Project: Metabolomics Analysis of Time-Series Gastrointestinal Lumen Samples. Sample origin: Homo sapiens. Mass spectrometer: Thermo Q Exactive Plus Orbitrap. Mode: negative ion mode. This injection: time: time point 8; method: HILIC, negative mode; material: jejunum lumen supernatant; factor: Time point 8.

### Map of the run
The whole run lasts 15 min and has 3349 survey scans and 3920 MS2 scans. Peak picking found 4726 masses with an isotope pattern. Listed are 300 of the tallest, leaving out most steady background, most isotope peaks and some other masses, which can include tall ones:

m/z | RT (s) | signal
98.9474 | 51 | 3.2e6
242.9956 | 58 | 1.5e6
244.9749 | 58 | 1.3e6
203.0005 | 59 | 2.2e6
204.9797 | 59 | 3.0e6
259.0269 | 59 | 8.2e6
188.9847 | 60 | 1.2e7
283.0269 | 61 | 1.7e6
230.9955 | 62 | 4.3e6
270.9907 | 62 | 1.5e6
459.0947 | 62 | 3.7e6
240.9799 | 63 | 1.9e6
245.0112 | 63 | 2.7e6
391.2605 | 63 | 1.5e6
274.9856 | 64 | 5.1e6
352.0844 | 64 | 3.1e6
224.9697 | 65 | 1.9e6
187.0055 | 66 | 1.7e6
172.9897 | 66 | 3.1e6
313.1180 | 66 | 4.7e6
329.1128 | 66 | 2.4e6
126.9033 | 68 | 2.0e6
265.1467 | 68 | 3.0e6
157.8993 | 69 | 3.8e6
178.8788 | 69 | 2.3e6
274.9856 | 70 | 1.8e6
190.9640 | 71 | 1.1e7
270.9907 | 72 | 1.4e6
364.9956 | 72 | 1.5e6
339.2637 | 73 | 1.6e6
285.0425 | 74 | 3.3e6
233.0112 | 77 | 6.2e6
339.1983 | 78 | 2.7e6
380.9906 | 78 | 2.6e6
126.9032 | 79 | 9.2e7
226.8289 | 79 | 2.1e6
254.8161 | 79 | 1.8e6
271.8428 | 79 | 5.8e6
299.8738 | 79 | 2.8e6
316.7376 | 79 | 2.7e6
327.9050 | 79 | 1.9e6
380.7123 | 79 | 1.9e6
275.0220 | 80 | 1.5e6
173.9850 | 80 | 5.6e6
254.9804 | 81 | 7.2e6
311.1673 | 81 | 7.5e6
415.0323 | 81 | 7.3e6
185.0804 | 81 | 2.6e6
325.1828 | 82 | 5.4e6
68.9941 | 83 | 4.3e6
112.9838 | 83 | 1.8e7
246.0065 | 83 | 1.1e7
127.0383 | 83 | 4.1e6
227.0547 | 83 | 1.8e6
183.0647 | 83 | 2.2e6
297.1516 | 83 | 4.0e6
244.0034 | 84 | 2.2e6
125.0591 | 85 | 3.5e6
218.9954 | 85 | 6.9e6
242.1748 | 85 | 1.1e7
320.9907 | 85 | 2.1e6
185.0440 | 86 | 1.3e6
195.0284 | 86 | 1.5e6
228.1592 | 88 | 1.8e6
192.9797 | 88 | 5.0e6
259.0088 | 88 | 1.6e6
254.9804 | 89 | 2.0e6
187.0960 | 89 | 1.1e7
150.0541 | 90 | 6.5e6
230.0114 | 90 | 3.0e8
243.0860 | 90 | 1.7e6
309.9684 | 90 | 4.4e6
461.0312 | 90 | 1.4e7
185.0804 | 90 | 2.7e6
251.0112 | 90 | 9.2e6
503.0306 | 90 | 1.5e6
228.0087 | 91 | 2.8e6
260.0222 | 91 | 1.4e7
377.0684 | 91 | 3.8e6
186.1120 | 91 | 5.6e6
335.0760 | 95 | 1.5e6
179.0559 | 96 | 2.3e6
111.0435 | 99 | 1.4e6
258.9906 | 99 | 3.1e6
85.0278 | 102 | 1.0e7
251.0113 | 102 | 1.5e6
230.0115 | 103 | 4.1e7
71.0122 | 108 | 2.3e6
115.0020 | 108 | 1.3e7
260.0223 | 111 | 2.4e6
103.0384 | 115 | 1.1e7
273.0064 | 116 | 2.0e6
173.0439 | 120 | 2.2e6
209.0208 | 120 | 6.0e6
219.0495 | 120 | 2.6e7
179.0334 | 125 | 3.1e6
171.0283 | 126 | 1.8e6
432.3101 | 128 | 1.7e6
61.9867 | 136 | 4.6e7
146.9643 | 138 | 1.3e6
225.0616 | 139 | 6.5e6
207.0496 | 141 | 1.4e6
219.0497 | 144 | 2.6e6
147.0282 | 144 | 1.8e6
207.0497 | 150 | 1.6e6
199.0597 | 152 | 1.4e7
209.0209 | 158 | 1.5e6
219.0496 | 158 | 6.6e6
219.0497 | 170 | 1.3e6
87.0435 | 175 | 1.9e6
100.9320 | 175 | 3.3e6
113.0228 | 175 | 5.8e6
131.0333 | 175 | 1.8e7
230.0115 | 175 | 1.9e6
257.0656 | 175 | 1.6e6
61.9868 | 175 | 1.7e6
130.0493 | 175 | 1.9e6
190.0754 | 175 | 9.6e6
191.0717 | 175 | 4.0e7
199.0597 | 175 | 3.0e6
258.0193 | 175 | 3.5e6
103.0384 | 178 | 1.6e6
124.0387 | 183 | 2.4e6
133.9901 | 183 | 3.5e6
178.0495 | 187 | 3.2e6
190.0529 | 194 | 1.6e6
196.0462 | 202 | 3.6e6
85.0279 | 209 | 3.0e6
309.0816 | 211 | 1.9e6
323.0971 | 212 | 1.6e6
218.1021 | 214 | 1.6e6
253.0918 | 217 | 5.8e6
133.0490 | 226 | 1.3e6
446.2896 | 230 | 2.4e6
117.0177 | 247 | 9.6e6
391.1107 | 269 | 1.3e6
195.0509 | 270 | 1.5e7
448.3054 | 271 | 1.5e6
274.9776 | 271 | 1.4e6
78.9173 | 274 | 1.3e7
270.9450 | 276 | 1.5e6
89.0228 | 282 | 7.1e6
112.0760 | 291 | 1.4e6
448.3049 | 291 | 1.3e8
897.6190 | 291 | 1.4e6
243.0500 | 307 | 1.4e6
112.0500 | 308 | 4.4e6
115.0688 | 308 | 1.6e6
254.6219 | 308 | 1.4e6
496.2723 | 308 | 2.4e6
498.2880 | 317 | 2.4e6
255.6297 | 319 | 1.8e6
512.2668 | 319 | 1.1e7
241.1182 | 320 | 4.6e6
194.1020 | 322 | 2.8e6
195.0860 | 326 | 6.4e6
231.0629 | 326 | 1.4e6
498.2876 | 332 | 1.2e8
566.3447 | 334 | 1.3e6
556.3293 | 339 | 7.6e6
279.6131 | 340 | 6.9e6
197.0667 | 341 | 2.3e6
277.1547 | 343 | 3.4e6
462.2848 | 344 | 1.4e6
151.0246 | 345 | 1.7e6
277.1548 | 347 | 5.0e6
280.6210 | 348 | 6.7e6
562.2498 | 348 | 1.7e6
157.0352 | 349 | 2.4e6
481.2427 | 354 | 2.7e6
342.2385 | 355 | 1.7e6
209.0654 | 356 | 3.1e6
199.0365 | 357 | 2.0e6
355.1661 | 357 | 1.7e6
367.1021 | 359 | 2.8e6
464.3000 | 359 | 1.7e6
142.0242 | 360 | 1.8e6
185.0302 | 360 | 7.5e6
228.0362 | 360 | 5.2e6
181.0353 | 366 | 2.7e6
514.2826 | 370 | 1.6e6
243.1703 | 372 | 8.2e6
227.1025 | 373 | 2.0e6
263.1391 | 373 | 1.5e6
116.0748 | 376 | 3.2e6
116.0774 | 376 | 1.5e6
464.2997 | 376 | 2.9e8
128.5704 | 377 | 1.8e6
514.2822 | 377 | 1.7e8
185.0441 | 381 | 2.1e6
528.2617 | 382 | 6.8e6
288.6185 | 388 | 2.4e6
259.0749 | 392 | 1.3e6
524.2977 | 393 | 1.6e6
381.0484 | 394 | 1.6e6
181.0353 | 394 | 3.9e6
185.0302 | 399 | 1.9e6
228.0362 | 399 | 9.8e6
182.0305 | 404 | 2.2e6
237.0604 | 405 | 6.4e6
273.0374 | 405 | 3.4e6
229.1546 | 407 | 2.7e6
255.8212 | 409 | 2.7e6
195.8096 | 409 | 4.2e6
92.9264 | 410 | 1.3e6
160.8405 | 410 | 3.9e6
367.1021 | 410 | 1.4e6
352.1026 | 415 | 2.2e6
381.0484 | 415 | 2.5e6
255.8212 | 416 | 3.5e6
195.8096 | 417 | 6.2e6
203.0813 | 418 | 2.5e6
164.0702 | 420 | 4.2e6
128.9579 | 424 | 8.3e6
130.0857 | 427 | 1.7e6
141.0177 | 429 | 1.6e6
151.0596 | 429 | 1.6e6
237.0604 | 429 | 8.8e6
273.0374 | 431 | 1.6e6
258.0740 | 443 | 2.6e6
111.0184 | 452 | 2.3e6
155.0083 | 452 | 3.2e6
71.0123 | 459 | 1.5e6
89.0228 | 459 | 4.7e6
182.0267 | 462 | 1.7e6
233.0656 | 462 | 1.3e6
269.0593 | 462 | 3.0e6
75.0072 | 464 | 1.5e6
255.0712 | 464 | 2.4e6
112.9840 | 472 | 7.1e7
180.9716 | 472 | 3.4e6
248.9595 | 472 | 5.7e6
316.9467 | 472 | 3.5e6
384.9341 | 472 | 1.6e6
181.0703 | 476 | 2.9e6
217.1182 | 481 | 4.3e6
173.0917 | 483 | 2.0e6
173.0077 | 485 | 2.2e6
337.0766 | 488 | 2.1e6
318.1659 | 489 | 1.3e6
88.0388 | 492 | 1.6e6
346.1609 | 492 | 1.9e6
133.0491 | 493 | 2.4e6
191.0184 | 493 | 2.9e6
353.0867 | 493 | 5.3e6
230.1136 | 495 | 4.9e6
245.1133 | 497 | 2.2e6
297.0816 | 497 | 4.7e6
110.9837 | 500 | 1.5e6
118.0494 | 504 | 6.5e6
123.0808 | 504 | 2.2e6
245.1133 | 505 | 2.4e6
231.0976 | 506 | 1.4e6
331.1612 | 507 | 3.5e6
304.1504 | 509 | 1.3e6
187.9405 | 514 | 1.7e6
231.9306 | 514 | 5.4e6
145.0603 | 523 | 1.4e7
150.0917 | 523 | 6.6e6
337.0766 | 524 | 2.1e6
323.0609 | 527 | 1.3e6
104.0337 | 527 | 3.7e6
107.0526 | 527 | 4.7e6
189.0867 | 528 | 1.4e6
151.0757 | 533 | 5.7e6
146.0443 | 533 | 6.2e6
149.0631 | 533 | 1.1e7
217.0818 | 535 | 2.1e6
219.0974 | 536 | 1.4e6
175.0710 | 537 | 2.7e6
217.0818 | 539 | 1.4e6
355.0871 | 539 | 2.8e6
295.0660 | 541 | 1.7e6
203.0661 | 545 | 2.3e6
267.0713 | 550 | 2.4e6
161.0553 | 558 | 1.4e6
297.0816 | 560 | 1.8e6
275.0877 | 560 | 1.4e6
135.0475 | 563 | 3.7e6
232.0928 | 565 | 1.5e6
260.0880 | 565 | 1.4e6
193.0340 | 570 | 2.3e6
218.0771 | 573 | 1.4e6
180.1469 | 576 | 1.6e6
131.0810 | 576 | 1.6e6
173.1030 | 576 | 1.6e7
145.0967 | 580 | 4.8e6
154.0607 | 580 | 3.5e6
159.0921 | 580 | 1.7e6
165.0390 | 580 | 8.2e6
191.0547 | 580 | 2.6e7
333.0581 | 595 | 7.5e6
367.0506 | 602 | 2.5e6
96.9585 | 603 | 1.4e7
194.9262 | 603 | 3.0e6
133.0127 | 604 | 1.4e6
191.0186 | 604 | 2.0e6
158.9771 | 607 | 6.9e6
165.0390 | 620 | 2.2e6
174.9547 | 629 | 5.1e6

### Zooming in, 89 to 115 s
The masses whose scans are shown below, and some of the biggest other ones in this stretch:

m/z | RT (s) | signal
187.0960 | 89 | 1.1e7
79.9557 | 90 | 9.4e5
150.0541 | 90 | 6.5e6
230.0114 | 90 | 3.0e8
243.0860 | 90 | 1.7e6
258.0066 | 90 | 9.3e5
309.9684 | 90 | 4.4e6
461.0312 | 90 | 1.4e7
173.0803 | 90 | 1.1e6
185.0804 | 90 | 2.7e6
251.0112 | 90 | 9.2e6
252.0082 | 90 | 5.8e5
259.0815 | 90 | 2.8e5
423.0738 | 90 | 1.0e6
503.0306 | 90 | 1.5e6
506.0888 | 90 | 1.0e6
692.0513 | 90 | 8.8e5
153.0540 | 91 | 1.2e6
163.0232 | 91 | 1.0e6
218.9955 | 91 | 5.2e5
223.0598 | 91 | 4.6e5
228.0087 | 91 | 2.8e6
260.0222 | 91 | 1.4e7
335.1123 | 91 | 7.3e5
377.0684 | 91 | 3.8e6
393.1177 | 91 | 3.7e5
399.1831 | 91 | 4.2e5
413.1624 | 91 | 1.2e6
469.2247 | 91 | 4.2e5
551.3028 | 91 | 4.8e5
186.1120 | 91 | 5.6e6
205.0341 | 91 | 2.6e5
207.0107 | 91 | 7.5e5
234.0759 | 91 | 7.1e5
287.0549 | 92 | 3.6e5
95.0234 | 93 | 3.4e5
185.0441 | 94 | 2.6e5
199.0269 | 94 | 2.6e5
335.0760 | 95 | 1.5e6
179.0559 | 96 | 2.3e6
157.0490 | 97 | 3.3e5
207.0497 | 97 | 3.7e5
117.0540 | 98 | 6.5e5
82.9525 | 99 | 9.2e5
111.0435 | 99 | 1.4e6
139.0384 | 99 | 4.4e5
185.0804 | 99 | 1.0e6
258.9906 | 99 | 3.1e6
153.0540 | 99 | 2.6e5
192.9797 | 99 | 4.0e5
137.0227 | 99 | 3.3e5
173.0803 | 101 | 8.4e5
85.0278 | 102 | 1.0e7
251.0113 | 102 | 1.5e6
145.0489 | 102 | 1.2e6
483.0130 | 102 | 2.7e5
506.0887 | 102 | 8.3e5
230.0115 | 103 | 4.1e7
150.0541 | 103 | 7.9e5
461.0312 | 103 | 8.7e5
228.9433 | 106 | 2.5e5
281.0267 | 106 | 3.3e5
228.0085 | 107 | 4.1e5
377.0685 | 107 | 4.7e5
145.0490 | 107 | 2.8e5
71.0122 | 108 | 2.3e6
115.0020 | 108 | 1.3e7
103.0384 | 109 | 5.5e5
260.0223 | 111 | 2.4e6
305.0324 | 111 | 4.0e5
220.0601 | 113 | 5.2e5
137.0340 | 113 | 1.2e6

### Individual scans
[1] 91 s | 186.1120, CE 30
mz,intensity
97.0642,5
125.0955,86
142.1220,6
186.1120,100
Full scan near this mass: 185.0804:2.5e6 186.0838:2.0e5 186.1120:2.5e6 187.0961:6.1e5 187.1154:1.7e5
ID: Ion formula C9H16NO3-; adduct and structure open.
Fragment ions: 97.0642 = C6H9O- (C3H7NO2 lost); 125.0955 = C8H13O- (CH3NO2 lost); 142.1220 = C8H16NO- (CO2 lost); 186.1120 = precursor

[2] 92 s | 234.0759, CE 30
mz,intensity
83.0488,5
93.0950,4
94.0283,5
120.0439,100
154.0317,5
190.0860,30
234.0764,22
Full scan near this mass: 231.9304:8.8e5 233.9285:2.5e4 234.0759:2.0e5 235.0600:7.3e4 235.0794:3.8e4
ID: Formula C12H13NO4 ([M-H]-), rings plus double bonds: 7. No structure assigned.
Fragment ions: 83.0488 = C5H7O- (C7H5NO3 lost); 94.0283 = C5H4NO- (C7H8O3 lost); 120.0439 = C7H6NO- (C5H6O3 lost); 190.0860 = C11H12NO2- (CO2 lost); 234.0764 = precursor

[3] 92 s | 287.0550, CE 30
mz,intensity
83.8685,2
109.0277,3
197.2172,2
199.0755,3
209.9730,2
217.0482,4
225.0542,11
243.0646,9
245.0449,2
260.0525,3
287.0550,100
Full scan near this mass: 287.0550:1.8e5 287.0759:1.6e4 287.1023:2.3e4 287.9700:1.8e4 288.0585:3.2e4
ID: C15H11O6-; most likely C15H12O6 as [M-H]-. No structure assigned.
Fragment ions: 109.0277 = C6H5O2- (C9H6O4 lost); 199.0755 = C13H11O2- (C2O4 lost); 217.0482 = C12H9O4- (C3H2O2 lost); 225.0542 = C14H9O3- (CH2O3 lost); 243.0646 = C14H11O4- (CO2 lost); 245.0449 = C13H9O5- (C2H2O lost); 287.0550 = precursor
Candidates for C15H12O6 [M-H]-, with the chance of each: 5,5'-Methylenedisalicylic acid, O=C(O)c1cc(Cc2ccc(O)c(C(=O)O)c2)ccc1O: 0.11; something else: 0.89

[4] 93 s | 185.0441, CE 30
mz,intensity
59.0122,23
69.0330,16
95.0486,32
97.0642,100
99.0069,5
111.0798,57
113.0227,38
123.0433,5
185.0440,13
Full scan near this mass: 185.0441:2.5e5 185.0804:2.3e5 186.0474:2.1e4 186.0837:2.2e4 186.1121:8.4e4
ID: C8H9O5-; most likely C8H10O5 as [M-H]-. No structure assigned. This scan alone may not settle the call. The spectrum may be mixed.
Fragment ions: 59.0122 = C2H3O2- (C6H6O3 lost); 69.0330 = C4H5O- (C4H4O4 lost); 95.0486 = C6H7O- (C2H2O4 lost); 97.0642 = C6H9O- (C2O4 lost); 99.0069 = C4H3O3- (C4H6O2 lost); 113.0227 = C5H5O3- (C3H4O2 lost); 123.0433 = C7H7O2- (CH2O3 lost); 185.0440 = precursor
Candidates for C8H10O5 [M-H]-, with the chance of each: 4-hydroxycyclohexene-1,2-dicarboxylic acid, O=C(O)C1=C(C(=O)O)CC(O)CC1: 0.07; CC1=C(CO)C(=O)OC1CC(=O)O (in silico): 0.06; something else: 0.87

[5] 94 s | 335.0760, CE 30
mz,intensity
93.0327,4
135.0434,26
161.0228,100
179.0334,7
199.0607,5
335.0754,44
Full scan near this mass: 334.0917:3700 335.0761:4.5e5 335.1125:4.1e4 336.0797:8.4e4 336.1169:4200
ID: C16H15O8-; most likely C16H16O8 as [M-H]-. No structure assigned.
Fragment ions: 93.0327 = C6H5O-; 135.0434 = C8H7O2-; 161.0228 = C9H5O3- (C7H10O5 lost); 179.0334 = C9H7O4- (C7H8O4 lost); 199.0607 = C9H11O5- (C7H4O3 lost); 335.0754 = precursor
Candidates for C16H16O8 [M-H]-, with the chance of each: 3-Caffeoylquinic acid lactone, O=C(C=Cc1ccc(O)c(O)c1)OC1CC2(O)CC(OC2=O)C1O: 0.10; 4-Caffeoyl-1,5-quinide, O=C(C=Cc1ccc(O)c(O)c1)OC1C(O)CC2(O)CC1OC2=O: 0.09; 4-o-caffeoylshikimic acid, O=C(C=Cc1ccc(O)c(O)c1)OC1C(O)C=C(C(=O)O)CC1O: 0.04; Dactylifric acid, O=C(C=Cc1ccc(O)c(O)c1)OC1C=C(C(=O)O)CC(O)C1O: 0.04; O=C(C=Cc1ccc(O)c(O)c1)OC1CC2(O)CC(O)C1OC2=O: 0.03; something else: 0.70

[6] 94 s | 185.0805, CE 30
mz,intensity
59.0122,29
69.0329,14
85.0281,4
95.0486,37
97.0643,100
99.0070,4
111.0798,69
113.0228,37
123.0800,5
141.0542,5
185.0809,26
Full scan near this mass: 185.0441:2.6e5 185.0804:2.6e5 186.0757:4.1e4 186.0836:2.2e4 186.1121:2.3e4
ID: Mass differences fit C2H2O3 to 111.0798. Candidate ion formulas, none certain: C9H13O4-, score 0.94. Top candidate: [M-H]- of C9H14O4. Under C9H13O4-: assigned product ions: 141.0542 C7H9O3-, 123.0800 C8H11O-, 113.0228 C5H5O3-, 111.0798 C7H11O-, 99.0070 C4H3O3-, 97.0643 C6H9O-, 95.0486 C6H7O-, 85.0281 C4H5O2-, 69.0329 C4H5O-, 59.0122 C2H3O2-. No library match. The spectrum may be mixed.

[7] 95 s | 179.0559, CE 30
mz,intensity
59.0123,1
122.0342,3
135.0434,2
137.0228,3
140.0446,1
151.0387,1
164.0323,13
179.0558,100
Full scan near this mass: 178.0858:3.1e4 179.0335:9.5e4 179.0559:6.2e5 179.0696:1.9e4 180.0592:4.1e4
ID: C7H7N4O2-; most likely C7H8N4O2 as [M-H]-. No structure assigned.
Fragment ions: 59.0123 = C2H3O2- (C5H4N4 lost); 122.0342 = C5H4N3O- (C2H3NO lost); 140.0446 = C5H6N3O2- (C2HN lost); 179.0558 = precursor
Candidates for C7H8N4O2 [M-H]-, with the chance of each: Theophylline, Cn1c(=O)c2[nH]cnc2n(C)c1=O: 0.23; 1,9-dimethyl-7H-purine-6,8-dione, Cn1cnc2c([nH]c(=O)n2C)c1=O: 0.08; Paraxanthine, Cn1c(O)nc2ncn(C)c2c1=O: 0.06; 1,7-dimethyl-9H-purine-6,8-dione, Cn1cnc2[nH]c(=O)n(C)c2c1=O: 0.04; something else: 0.59

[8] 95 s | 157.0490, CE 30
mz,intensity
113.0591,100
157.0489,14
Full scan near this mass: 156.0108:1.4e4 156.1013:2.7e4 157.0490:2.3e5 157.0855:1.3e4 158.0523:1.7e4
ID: Ion formula C7H9O4-; adduct and structure open.
Fragment ions: 113.0591 = C6H9O2- (CO2 lost); 157.0489 = precursor

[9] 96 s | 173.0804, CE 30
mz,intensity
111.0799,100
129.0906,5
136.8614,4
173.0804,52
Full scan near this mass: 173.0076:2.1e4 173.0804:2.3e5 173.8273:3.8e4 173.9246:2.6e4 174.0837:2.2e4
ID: C8H13O4-; most likely C8H14O4 as [M-H]-. No structure assigned.
Fragment ions: 111.0799 = C7H11O- (CH2O3 lost); 129.0906 = C7H13O2- (CO2 lost); 173.0804 = precursor
Candidates for C8H14O4 [M-H]-, with the chance of each: Suberic acid, O=C(O)CCCCCCC(=O)O: 0.21; 2,4-dimethyladipic acid, CC(CC(=O)O)CC(C)C(=O)O: 0.04; something else: 0.75

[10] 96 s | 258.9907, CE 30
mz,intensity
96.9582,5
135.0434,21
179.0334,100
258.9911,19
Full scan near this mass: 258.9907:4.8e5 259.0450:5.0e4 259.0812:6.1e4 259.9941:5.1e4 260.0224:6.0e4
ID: C9H7O7S-; most likely C9H8O7S as [M-H]-. No structure assigned.
Fragment ions: 96.9582 = HO4S- (C9H6O3 lost); 135.0434 = C8H7O2- (CO5S lost); 179.0334 = C9H7O4- (SO3 lost); 258.9911 = precursor

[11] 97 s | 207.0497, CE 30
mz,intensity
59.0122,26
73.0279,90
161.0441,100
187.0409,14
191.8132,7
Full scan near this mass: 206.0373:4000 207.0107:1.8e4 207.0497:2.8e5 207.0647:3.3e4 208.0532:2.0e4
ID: Ion formula C7H11O7-; adduct and structure open.
Fragment ions: 59.0122 = C2H3O2- (C5H8O5 lost); 73.0279 = C3H5O2- (C4H6O5 lost); 161.0441 = C6H9O5- (CH2O2 lost)

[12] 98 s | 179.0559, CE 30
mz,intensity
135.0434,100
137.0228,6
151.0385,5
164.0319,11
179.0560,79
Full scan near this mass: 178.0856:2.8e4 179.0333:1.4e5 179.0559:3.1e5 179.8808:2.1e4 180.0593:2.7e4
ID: C7H7N4O2-; most likely C7H8N4O2 as [M-H]-. No structure assigned. This scan alone may not settle the call.
Candidates for C7H8N4O2 [M-H]-, with the chance of each: Theophylline, Cn1c(=O)c2[nH]cnc2n(C)c1=O: 0.19; 1,9-dimethyl-7H-purine-6,8-dione, Cn1cnc2c([nH]c(=O)n2C)c1=O: 0.07; Paraxanthine, Cn1c(O)nc2ncn(C)c2c1=O: 0.05; 1,7-dimethyl-9H-purine-6,8-dione, Cn1cnc2[nH]c(=O)n(C)c2c1=O: 0.03; something else: 0.66

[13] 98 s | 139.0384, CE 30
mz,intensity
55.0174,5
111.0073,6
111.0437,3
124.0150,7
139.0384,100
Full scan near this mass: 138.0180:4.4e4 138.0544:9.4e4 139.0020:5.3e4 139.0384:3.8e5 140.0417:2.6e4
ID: Ion formula probably C7H7O3-.
Fragment ions: 55.0174 = C3H3O- (C4H4O2 lost); 111.0073 = C5H3O3- (C2H4 lost); 111.0437 = C6H7O2- (CO lost); 139.0384 = precursor
Candidates for C7H8O3 [M-H]-, with the chance of each: 2-Methoxyhydroquinone, COc1cc(O)ccc1O: 0.27; something else: 0.73

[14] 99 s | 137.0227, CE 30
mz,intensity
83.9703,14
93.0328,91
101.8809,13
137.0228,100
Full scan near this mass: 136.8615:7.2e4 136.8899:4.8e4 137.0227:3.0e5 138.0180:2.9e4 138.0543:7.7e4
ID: Ion formula probably C7H5O3-.
Fragment ions: 93.0328 = C6H5O- (CO2 lost); 137.0228 = precursor
Candidates for C7H6O3 [M-H]-, with the chance of each: Salicylic acid, O=C(O)c1ccccc1O: 0.34; something else: 0.66

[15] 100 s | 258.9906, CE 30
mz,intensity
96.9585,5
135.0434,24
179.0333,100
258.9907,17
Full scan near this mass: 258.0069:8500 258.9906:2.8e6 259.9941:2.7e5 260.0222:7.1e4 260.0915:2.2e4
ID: C9H7O7S-; most likely C9H8O7S as [M-H]-. No structure assigned.
Fragment ions: 96.9585 = HO4S- (C9H6O3 lost); 135.0434 = C8H7O2- (CO5S lost); 179.0333 = C9H7O4- (SO3 lost); 258.9907 = precursor

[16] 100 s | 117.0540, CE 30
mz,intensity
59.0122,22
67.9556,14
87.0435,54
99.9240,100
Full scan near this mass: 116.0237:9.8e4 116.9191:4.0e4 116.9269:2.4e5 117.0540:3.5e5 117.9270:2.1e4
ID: Ion formula C5H9O3-; adduct and structure open.

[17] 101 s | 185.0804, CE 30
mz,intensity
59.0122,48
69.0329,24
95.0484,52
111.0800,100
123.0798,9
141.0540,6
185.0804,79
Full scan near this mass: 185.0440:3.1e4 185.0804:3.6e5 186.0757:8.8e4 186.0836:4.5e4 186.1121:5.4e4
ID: Formula C9H14O4 ([M-H]-), rings plus double bonds: 3. No structure assigned.
Fragment ions: 59.0122 = C2H3O2- (C7H10O2 lost); 69.0329 = C4H5O- (C5H8O3 lost); 95.0484 = C6H7O- (C3H6O3 lost); 111.0800 = C7H11O- (C2H2O3 lost); 123.0798 = C8H11O- (CH2O3 lost); 141.0540 = C7H9O3- (C2H4O lost); 185.0804 = precursor

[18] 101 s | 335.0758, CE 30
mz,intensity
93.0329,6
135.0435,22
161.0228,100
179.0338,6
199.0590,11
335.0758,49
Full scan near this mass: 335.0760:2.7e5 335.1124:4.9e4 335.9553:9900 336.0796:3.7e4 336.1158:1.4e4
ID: C16H15O8-; most likely C16H16O8 as [M-H]-. No structure assigned. Likely class: Cinnamic acids and derivatives.
Fragment ions: 93.0329 = C6H5O-; 135.0435 = C8H7O2-; 161.0228 = C9H5O3- (C7H10O5 lost); 179.0338 = C9H7O4- (C7H8O4 lost); 199.0590 = C9H11O5- (C7H4O3 lost); 335.0758 = precursor
Candidates for C16H16O8 [M-H]-, with the chance of each: 3-Caffeoylquinic acid lactone, O=C(C=Cc1ccc(O)c(O)c1)OC1CC2(O)CC(OC2=O)C1O: 0.10; 4-Caffeoyl-1,5-quinide, O=C(C=Cc1ccc(O)c(O)c1)OC1C(O)CC2(O)CC1OC2=O: 0.09; 4-o-caffeoylshikimic acid, O=C(C=Cc1ccc(O)c(O)c1)OC1C(O)C=C(C(=O)O)CC1O: 0.04; Dactylifric acid, O=C(C=Cc1ccc(O)c(O)c1)OC1C=C(C(=O)O)CC(O)C1O: 0.04; O=C(C=Cc1ccc(O)c(O)c1)OC1CC2(O)CC(O)C1OC2=O: 0.03; something else: 0.70

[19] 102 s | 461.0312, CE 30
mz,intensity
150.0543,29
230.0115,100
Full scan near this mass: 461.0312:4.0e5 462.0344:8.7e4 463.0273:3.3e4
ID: Ion formula C16H17N2O10S2-; adduct and structure open. Another ion of the same compound would help confirm this.
Fragment ions: 150.0543 = C8H8NO2-

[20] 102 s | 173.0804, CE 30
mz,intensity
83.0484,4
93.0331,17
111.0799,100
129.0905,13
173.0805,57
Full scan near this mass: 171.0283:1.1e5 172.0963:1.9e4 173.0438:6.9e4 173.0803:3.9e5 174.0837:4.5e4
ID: Likely Suberic acid, O=C(O)CCCCCCC(=O)O (C8H14O4, [M-H]-).
Fragment ions: 83.0484 = C5H7O- (C3H6O3 lost); 93.0331 = C6H5O-; 111.0799 = C7H11O- (CH2O3 lost); 129.0905 = C7H13O2- (CO2 lost); 173.0805 = precursor
Candidates for C8H14O4 [M-H]-, with the chance of each: Suberic acid, O=C(O)CCCCCCC(=O)O: 0.81; something else: 0.19

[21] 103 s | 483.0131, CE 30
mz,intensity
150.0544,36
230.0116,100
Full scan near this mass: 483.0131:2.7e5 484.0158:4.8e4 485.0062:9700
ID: Ion formula C16H16N2NaO10S2-; adduct and structure open. Another ion of the same compound would help confirm this.
Fragment ions: 150.0544 = C8H8NO2-

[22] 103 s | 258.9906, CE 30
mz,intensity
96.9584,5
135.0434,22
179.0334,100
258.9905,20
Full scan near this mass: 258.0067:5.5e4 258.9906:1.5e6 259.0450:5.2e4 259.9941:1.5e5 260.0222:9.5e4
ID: C9H7O7S-; most likely C9H8O7S as [M-H]-. No structure assigned.
Fragment ions: 96.9584 = HO4S- (C9H6O3 lost); 135.0434 = C8H7O2- (CO5S lost); 179.0334 = C9H7O4- (SO3 lost); 258.9905 = precursor

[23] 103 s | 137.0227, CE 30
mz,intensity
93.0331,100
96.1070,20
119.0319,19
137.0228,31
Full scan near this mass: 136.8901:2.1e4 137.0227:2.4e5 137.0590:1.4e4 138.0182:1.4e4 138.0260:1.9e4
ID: Ion formula probably C7H5O3-.
Fragment ions: 93.0331 = C6H5O- (CO2 lost); 137.0228 = precursor
Candidates for C7H6O3 [M-H]-, with the chance of each: Salicylic acid, O=C(O)c1ccccc1O: 0.27; something else: 0.73

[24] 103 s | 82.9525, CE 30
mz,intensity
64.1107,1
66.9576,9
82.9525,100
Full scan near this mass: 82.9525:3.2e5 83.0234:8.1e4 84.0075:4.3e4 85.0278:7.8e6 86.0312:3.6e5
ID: Reads as inorganic or metal-containing ion. This scan alone may not settle the call.

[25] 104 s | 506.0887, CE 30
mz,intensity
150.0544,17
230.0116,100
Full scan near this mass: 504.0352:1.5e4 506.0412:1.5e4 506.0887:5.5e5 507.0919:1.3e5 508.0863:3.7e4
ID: Candidate ion formulas, none certain: C26H20NO8S-, score 0.18. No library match.

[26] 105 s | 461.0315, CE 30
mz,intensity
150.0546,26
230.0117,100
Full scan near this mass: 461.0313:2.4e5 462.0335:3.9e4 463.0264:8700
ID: Ion formula C16H17N2O10S2-; adduct and structure open. Another ion of the same compound would help confirm this.
Fragment ions: 150.0546 = C8H8NO2-

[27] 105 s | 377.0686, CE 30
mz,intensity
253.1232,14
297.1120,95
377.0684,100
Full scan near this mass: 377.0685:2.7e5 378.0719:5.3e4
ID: C18H17O7S-; most likely C18H18O7S as [M-H]-. No structure assigned.
Fragment ions: 297.1120 = C18H17O4- (SO3 lost); 377.0684 = precursor
Candidates for C18H18O7S [M-H]-, with the chance of each: Enterolactone 3''-sulfate, O=C1OCC(Cc2cccc(OS(=O)(=O)O)c2)C1Cc1cccc(O)c1: 0.27; Enterolactone 3'-sulfate, O=C1OCC(Cc2cccc(O)c2)C1Cc1cccc(OS(=O)(=O)O)c1: 0.27; something else: 0.46

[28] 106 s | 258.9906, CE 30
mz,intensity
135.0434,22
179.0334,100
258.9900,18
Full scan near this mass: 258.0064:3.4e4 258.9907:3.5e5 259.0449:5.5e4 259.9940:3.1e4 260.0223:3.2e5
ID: C9H7O7S-; most likely C9H8O7S as [M-H]-. No structure assigned.
Fragment ions: 135.0434 = C8H7O2- (CO5S lost); 179.0334 = C9H7O4- (SO3 lost); 258.9900 = precursor

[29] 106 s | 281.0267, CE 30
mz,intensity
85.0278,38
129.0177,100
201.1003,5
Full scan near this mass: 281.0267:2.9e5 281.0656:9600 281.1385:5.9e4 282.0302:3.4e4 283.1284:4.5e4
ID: Ion formula probably C10H10NaO8-. Another ion of the same compound would help confirm this.
Fragment ions: 85.0278 = C4H5O2- (C6H5NaO6 lost); 129.0177 = C5H5O4- (C5H5NaO4 lost)

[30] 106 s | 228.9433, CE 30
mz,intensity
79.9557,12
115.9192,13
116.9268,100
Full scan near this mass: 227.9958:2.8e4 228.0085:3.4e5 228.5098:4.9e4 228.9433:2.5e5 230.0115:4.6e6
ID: Reads as inorganic or metal-containing ion.

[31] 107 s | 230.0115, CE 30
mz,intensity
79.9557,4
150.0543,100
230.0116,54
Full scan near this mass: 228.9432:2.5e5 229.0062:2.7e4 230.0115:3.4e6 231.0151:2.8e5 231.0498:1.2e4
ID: Paracetamol sulfate, CC(=O)Nc1ccc(OS(=O)(=O)O)cc1; C8H9NO5S, [M-H]-. No standard was run.
Fragment ions: 150.0543 = C8H8NO2- (*Oc1ccc(NC(C)=O)cc1); 230.0116 = precursor
Candidates for C8H9NO5S [M-H]-, with the chance of each: Paracetamol sulfate, CC(=O)Nc1ccc(OS(=O)(=O)O)cc1: 0.96; something else: 0.04

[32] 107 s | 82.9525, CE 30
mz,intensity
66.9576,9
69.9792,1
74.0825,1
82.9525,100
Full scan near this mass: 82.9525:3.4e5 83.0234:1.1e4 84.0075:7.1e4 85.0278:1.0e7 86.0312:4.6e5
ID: Reads as inorganic or metal-containing ion. This scan alone may not settle the call.

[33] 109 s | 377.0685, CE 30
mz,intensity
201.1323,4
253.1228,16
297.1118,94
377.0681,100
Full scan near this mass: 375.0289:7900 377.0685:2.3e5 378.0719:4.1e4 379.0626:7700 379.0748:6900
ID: C18H17O7S-; most likely C18H18O7S as [M-H]-. No structure assigned.
Fragment ions: 253.1228 = C17H17O2- (CO5S lost); 297.1118 = C18H17O4- (SO3 lost); 377.0681 = precursor
Candidates for C18H18O7S [M-H]-, with the chance of each: Enterolactone 3''-sulfate, O=C1OCC(Cc2cccc(OS(=O)(=O)O)c2)C1Cc1cccc(O)c1: 0.27; Enterolactone 3'-sulfate, O=C1OCC(Cc2cccc(O)c2)C1Cc1cccc(OS(=O)(=O)O)c1: 0.27; something else: 0.46

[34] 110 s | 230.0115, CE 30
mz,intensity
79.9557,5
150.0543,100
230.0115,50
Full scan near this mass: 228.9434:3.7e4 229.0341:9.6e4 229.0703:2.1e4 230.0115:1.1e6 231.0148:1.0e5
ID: Paracetamol sulfate, CC(=O)Nc1ccc(OS(=O)(=O)O)cc1; C8H9NO5S, [M-H]-. No standard was run.
Fragment ions: 150.0543 = C8H8NO2- (*Oc1ccc(NC(C)=O)cc1); 230.0115 = precursor
Candidates for C8H9NO5S [M-H]-, with the chance of each: Paracetamol sulfate, CC(=O)Nc1ccc(OS(=O)(=O)O)cc1: 0.96; something else: 0.04

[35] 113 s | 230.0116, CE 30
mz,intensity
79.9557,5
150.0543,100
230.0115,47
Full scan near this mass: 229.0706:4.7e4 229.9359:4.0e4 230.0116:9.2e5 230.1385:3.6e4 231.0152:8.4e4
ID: Paracetamol sulfate, CC(=O)Nc1ccc(OS(=O)(=O)O)cc1; C8H9NO5S, [M-H]-. No standard was run.
Fragment ions: 150.0543 = C8H8NO2- (*Oc1ccc(NC(C)=O)cc1); 230.0115 = precursor
Candidates for C8H9NO5S [M-H]-, with the chance of each: Paracetamol sulfate, CC(=O)Nc1ccc(OS(=O)(=O)O)cc1: 0.96; something else: 0.04

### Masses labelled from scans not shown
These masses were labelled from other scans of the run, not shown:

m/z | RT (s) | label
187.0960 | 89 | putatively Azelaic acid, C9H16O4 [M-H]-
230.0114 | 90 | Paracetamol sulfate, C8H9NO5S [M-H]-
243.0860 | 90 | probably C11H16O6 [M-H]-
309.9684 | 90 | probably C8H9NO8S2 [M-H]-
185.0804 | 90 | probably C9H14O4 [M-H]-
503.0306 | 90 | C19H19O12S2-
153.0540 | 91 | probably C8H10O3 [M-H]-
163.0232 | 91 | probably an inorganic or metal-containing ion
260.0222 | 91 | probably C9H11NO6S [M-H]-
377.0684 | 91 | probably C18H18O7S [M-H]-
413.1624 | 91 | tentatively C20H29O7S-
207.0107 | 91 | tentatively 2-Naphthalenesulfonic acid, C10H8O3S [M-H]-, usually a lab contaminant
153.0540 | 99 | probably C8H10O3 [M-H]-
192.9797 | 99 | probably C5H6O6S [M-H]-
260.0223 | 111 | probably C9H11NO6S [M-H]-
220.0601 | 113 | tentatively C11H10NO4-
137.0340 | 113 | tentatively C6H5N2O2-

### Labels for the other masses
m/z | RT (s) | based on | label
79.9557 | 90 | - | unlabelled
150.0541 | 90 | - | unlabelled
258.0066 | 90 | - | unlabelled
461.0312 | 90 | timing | probably [2M-H]- of the molecule that gives 230.0114 (Paracetamol sulfate)
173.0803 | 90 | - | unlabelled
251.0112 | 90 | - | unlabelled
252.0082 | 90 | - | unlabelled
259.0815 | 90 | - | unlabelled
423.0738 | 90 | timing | probably [M+HCOO]- of the molecule that gives 377.0684 (C18H18O7S)
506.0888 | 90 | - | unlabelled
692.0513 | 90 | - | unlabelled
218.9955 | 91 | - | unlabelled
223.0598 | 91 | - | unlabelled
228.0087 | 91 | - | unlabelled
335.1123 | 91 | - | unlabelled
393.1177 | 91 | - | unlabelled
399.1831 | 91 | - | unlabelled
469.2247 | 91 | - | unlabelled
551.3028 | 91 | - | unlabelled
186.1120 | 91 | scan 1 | C9H16NO3-
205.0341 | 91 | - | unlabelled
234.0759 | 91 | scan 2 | probably C12H13NO4 [M-H]-
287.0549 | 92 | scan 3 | probably C15H12O6 [M-H]-
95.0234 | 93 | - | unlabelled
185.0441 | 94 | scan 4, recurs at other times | probably C8H10O5 [M-H]- (the spectrum may be mixed) (perhaps background, or a peak's tail)
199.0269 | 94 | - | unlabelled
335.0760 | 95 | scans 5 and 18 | probably C16H16O8 [M-H]-
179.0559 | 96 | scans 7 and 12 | probably C7H8N4O2 [M-H]-
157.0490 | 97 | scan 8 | C7H9O4-
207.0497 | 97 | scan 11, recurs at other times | C7H11O7- (perhaps background, or a peak's tail)
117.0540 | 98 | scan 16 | probably C5H9O3-
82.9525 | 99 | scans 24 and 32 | probably an inorganic or metal-containing ion
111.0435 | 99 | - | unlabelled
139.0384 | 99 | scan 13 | tentatively C7H7O3-
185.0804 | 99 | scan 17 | probably C9H14O4 [M-H]-
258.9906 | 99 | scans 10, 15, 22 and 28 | probably C9H8O7S [M-H]-
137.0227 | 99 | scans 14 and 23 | tentatively C7H5O3-
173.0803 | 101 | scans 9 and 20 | likely Suberic acid, C8H14O4 [M-H]-
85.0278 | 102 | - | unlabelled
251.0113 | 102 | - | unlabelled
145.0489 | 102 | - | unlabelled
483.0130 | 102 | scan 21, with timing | probably [2M+Na-2H]- of the molecule that gives 230.0115 (Paracetamol sulfate)
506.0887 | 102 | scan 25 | unlabelled
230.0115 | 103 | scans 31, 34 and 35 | Paracetamol sulfate, C8H9NO5S [M-H]-
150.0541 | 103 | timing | probably an in-source fragment of the molecule that gives 230.0115 (Paracetamol sulfate)
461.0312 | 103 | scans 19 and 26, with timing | probably [2M-H]- of the molecule that gives 230.0115 (Paracetamol sulfate)
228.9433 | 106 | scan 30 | probably an inorganic or metal-containing ion
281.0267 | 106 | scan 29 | tentatively C10H10NaO8-
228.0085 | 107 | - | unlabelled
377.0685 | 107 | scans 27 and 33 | probably C18H18O7S [M-H]-
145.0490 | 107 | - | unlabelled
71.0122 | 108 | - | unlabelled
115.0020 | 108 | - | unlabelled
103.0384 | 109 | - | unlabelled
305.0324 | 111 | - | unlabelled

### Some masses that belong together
- At 90 s, 2 masses probably come from one molecule, Paracetamol sulfate (C8H9NO5S): 230.0114 [M-H]- and 461.0312 [2M-H]-.
- At 91 s, 2 masses probably come from one molecule, C18H18O7S: 377.0684 [M-H]- and 423.0738 [M+HCOO]-.
- At 103 s, 4 masses probably come from one molecule, Paracetamol sulfate (C8H9NO5S): 230.0115 [M-H]-, 461.0312 [2M-H]-, 483.0130 [2M+Na-2H]- and 150.0541 fragment.